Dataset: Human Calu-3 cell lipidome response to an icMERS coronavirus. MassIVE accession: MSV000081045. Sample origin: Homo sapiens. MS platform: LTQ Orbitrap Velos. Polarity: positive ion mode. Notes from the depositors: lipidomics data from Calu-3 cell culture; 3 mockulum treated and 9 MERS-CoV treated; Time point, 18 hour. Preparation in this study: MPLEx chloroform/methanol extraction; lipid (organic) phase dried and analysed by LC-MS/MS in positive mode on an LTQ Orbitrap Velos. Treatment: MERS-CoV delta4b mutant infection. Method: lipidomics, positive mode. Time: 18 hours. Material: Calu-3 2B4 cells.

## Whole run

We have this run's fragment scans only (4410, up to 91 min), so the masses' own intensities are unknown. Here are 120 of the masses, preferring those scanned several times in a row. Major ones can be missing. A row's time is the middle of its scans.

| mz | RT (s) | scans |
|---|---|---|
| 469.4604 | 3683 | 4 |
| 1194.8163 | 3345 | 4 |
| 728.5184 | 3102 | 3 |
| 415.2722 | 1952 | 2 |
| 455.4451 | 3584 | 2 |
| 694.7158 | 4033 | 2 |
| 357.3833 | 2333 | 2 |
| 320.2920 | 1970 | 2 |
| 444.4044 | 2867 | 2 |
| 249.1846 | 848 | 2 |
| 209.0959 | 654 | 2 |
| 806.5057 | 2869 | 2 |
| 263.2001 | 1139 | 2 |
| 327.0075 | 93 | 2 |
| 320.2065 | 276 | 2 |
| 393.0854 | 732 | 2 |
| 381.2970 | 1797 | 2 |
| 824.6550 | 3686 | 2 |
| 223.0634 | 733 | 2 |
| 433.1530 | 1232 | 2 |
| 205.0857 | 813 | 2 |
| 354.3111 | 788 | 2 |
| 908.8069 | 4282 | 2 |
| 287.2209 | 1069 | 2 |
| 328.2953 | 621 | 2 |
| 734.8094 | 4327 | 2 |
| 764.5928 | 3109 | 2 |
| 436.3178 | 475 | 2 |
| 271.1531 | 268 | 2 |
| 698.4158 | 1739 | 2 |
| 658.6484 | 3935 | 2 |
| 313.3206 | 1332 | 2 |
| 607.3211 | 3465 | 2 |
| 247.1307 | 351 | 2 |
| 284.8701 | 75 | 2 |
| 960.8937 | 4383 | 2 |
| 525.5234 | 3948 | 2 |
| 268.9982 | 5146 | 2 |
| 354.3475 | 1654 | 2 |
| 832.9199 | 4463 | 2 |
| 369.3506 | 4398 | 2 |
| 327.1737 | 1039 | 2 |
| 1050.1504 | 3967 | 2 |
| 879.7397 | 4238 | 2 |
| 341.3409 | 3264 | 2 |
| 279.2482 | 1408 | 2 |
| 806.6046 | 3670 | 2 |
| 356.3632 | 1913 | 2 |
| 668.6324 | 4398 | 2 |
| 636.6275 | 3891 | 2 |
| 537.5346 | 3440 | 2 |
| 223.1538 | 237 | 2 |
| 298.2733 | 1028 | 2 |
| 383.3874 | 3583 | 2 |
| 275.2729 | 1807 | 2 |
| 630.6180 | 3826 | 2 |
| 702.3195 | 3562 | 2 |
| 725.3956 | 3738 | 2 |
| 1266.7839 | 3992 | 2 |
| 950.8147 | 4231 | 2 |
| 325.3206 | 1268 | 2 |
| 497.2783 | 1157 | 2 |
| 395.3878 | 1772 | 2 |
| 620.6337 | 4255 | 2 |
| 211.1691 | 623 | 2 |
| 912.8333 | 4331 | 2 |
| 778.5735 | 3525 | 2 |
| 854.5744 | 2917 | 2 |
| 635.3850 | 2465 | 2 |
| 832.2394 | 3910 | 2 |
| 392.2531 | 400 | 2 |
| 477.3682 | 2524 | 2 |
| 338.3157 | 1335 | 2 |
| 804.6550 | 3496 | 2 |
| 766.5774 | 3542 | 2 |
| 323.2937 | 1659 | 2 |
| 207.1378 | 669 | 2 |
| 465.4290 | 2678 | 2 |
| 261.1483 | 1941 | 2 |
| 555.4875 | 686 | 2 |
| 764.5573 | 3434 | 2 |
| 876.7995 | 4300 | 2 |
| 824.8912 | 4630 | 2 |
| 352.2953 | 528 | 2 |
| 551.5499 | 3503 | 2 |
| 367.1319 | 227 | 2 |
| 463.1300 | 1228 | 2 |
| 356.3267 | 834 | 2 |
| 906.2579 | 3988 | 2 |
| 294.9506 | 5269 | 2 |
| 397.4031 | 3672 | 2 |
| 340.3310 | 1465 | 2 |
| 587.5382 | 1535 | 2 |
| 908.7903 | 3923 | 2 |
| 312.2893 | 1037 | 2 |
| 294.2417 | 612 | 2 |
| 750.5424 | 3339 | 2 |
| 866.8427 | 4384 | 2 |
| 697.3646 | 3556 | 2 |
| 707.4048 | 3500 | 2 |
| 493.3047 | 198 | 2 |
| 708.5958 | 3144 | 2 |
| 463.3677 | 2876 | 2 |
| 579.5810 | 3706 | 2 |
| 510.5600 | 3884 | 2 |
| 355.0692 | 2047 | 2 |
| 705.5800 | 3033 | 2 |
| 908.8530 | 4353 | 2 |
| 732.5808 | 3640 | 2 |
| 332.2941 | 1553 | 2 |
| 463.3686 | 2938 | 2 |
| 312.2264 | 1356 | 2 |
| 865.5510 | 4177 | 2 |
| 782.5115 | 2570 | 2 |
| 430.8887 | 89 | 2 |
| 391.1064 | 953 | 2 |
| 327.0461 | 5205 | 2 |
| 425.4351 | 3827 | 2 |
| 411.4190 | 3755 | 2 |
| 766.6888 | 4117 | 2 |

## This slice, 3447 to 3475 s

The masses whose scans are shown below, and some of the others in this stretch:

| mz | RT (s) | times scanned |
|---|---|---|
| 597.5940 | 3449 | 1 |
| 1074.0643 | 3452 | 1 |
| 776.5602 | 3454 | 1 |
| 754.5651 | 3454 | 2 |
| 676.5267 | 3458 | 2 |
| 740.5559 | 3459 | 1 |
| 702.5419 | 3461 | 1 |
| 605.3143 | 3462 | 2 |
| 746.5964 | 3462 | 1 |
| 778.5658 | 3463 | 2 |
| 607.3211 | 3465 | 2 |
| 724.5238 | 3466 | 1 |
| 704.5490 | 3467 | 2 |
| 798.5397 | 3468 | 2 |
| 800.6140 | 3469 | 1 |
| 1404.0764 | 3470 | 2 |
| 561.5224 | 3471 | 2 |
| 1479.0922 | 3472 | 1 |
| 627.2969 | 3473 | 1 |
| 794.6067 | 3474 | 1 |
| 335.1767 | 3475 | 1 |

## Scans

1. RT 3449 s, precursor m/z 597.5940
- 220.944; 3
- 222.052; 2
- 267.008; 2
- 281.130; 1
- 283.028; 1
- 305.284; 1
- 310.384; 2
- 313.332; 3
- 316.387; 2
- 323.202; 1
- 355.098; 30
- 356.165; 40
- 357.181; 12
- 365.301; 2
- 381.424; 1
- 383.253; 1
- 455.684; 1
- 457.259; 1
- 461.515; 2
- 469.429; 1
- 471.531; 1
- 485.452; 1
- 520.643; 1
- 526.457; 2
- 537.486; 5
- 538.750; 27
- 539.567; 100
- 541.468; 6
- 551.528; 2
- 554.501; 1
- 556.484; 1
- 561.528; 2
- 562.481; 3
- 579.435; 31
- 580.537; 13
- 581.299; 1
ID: Reads as siloxane background ion. This scan alone may not settle the call. Estimated probability 0.93.

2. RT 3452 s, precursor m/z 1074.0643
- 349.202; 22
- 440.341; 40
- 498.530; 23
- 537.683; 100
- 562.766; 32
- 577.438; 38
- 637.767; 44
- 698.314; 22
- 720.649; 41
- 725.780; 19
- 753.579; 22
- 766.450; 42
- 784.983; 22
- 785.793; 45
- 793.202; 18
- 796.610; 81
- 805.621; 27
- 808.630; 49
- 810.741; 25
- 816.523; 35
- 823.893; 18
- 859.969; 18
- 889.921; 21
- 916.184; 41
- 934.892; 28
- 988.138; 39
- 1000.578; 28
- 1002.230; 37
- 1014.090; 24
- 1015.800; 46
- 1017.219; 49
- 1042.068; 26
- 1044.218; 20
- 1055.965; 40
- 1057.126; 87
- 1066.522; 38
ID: Tentative composition C68H137N4O4+. This ion alone may not settle the call. Much of the strong signal is not assigned to this ion.

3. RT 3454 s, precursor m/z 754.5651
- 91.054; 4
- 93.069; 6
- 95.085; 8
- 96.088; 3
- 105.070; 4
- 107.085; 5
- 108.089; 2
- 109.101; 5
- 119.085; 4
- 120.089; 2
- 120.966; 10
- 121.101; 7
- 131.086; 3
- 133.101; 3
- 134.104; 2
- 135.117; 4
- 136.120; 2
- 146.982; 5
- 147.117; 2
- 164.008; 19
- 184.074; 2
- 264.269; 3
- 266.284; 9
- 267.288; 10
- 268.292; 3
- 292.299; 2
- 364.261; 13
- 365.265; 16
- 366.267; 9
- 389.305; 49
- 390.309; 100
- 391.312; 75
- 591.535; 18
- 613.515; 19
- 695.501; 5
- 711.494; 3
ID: By mass alone: 121.101 C9H13+, 95.085 C7H11+, 93.069 C7H9+.

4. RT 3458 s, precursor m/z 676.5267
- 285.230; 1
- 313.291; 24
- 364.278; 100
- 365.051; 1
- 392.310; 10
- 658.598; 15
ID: Composition C37H75NO7P+; not identified further. This scan alone may not settle the call.

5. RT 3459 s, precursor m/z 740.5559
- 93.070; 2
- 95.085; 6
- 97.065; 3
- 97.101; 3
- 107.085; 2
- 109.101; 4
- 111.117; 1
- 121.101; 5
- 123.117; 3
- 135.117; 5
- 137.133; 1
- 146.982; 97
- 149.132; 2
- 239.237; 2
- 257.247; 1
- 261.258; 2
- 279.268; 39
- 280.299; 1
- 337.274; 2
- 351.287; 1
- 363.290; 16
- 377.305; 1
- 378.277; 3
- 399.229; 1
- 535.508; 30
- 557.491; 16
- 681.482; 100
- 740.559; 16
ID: C40H80NNaO7P+; most likely C40H80NO7P as [M+Na]+. No structure assigned. Estimated probability 0.88.
Peaks: 95.085 = C7H11+ | 109.101 = C8H13+ | 121.101 = C9H13+ | 135.117 = C10H15+ | 146.982 = C2H5NaO4P+ | 279.268 = C19H35O+ | 363.290 = C23H39O3+ | 535.508 = C35H67O3+ | 681.482 = C37H71NaO7P+ (C3H9N lost) | 740.559 = precursor

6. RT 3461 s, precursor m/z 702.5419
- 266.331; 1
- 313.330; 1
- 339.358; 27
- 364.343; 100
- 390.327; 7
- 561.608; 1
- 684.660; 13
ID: Composition C39H77NO7P+; not identified further. This scan alone may not settle the call. Much of the strong signal is not assigned to this ion.

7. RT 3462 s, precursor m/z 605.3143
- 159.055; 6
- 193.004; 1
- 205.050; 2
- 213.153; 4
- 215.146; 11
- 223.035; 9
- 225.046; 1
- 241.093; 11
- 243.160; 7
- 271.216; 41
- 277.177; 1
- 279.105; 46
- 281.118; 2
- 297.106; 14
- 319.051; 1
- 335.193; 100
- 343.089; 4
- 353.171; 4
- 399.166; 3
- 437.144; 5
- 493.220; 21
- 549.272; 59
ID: Composition C33H51O6P2+; not identified further. This scan alone may not settle the call.

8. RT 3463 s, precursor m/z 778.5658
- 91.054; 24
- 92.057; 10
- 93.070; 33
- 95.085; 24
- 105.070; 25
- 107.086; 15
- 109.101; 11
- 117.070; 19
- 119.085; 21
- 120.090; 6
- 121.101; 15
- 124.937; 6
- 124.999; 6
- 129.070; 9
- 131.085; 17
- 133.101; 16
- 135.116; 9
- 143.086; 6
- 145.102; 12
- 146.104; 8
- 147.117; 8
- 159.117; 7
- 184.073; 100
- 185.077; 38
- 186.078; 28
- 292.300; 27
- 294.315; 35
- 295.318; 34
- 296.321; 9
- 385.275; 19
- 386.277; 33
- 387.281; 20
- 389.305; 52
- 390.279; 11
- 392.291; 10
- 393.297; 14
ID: By mass alone: 159.117 C12H15+, 147.117 C11H15+, 145.102 C11H13+, 133.101 C10H13+, 131.085 C10H11+, 129.070 C10H9+, 121.101 C9H13+, 117.070 C9H9+, 109.101 C8H13+, 107.086 C8H11+, 105.070 C8H9+, 95.085 C7H11+, 93.070 C7H9+, 91.054 C7H7+. Commonly read as 91.054 (benzyl or tropylium), though other structures fit.

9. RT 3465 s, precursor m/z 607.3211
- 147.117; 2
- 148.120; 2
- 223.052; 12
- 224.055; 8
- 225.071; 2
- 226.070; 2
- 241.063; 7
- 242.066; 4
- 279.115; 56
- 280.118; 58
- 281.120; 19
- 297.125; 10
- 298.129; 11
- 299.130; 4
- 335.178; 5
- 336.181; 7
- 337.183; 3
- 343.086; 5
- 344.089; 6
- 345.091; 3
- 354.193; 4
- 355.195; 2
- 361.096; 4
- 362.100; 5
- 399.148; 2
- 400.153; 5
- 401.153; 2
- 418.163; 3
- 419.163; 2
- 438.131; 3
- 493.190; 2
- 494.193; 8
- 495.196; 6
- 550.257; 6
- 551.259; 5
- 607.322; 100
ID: Tentative composition C33H51O6P2+. The selected precursor is its M+2 isotope peak.

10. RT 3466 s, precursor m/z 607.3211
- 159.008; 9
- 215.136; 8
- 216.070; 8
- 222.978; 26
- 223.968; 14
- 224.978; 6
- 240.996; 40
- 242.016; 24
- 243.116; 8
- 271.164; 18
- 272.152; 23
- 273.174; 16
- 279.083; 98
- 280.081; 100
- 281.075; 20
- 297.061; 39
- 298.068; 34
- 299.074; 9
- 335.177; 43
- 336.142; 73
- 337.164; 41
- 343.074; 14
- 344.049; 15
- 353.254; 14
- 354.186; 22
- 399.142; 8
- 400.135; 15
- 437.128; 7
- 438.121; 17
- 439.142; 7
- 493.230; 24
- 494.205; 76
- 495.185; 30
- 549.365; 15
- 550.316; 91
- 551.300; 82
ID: Tentative composition C33H51O6P2+. The selected precursor is its M+2 isotope peak.

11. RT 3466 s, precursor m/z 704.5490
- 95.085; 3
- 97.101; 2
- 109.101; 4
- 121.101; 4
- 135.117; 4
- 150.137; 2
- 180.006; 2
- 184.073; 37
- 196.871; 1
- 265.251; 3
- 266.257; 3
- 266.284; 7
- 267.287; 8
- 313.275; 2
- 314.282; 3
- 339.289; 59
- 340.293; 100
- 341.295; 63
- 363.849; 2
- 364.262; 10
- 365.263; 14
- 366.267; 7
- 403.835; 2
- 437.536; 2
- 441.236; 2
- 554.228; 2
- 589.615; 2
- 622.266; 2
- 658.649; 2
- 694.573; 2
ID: Tentative composition C39H77NO7P+. The selected precursor is its M+2 isotope peak. Estimated probability 0.81.

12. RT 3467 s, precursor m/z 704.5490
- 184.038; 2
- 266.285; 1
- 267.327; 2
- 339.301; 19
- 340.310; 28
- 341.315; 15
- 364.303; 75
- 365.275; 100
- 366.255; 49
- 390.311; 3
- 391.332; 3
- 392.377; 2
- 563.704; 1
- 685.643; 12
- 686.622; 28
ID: Tentative composition C39H77NO7P+. The selected precursor is its M+2 isotope peak.

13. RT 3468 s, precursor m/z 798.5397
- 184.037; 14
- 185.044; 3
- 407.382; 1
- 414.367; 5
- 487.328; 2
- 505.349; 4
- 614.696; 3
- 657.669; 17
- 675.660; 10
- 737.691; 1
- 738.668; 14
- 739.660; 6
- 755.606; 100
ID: Composition C45H78NNaO7P+; not identified further. This scan alone may not settle the call. Much of the strong signal is not assigned to this ion.

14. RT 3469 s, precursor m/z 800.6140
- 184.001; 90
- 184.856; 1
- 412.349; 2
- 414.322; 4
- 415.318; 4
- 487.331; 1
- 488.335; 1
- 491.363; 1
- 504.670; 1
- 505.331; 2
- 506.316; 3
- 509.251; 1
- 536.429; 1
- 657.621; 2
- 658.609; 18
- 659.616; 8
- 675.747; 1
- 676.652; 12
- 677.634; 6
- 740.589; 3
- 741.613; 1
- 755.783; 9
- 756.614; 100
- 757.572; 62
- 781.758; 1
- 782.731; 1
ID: Tentative composition C45H87NO8P+. Estimated probability 0.81. Class: Glycerophospholipids. This scan alone may not settle the call.
Peaks: 184.001 = C3H7NO6P+ | 757.572 = C43H82O8P+ (C2H5N lost)

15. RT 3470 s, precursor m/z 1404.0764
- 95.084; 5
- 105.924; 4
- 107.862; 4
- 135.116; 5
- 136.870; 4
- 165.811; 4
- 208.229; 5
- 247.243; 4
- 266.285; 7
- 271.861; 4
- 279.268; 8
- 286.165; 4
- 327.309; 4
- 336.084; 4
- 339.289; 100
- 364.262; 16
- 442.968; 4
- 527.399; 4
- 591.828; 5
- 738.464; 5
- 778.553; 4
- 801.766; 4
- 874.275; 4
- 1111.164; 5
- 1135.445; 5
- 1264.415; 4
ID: Probably PE O-34:2, C39H76NO7P, as [2M+H]+. This ion alone may not settle the call. Estimated probability 0.89.
Peaks: 135.116 = C10H15+ | 279.268 = C19H35O+ | 286.165 = C14H24NO5+ | 339.289 = C21H39O3+ | 364.262 = C18H39NO4P+

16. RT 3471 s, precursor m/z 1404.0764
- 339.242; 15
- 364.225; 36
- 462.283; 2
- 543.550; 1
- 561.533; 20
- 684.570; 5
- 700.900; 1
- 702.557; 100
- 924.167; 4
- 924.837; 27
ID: Tentative composition C78H153N2O14P2+. This ion alone may not settle the call. Much of the strong signal is not assigned to this ion.

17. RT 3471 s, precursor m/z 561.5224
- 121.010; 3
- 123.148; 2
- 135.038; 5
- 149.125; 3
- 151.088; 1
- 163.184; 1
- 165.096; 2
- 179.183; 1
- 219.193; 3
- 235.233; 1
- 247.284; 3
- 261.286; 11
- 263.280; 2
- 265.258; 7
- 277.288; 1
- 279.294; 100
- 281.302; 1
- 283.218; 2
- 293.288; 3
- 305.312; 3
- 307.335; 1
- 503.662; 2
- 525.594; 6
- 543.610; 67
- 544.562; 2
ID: Tentative composition C37H69O3+. This scan alone may not settle the call. Much of the strong signal is not assigned to this ion.

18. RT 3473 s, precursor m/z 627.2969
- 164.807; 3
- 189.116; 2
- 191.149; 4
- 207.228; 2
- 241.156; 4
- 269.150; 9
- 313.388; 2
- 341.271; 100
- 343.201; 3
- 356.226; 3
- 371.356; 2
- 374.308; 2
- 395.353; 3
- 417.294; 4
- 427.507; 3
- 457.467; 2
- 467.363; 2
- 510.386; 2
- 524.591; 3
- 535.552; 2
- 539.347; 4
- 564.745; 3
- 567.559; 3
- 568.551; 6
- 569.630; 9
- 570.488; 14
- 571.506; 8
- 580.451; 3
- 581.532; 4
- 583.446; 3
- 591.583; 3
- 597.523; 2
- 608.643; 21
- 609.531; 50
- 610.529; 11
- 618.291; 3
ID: Composition C33H50NaO6P2+; not identified further. This ion alone may not settle the call.

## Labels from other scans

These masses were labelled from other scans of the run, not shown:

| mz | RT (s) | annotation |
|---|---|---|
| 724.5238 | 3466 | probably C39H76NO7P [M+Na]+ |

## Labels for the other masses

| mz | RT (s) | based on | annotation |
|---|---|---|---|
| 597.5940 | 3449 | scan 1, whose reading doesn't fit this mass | unknown |
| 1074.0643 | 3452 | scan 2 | tentatively C68H137N4O4+ (the spectrum may be mixed) |
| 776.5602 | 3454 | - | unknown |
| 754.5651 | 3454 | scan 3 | unknown |
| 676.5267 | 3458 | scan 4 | probably C37H75NO7P+ |
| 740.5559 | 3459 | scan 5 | probably C40H80NO7P [M+Na]+ |
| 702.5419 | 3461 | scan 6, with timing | probably [M+H]+ of the molecule that gives 724.5238 (C39H76NO7P) |
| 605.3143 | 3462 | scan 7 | probably C33H51O6P2+ |
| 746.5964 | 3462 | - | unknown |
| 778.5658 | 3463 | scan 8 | unknown |
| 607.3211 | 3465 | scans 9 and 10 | perhaps an isotope peak of C33H51O6P2+ |
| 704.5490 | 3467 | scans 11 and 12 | perhaps an isotope peak of C39H77NO7P+ |
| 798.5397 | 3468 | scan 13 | probably C45H78NNaO7P+ (the spectrum may be mixed) |
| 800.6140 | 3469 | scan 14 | tentatively C45H87NO8P+ |
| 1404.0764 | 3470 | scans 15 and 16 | likely PE O-34:2, C39H76NO7P [2M+H]+ |
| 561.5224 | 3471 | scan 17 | tentatively C37H69O3+ (the spectrum may be mixed) |
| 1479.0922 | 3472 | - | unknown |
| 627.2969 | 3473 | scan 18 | probably C33H50NaO6P2+ |
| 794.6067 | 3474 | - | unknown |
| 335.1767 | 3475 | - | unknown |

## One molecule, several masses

- At 3466 s, 2 masses probably come from one molecule, C39H76NO7P: 724.5238 [M+Na]+ and 702.5419 [M+H]+.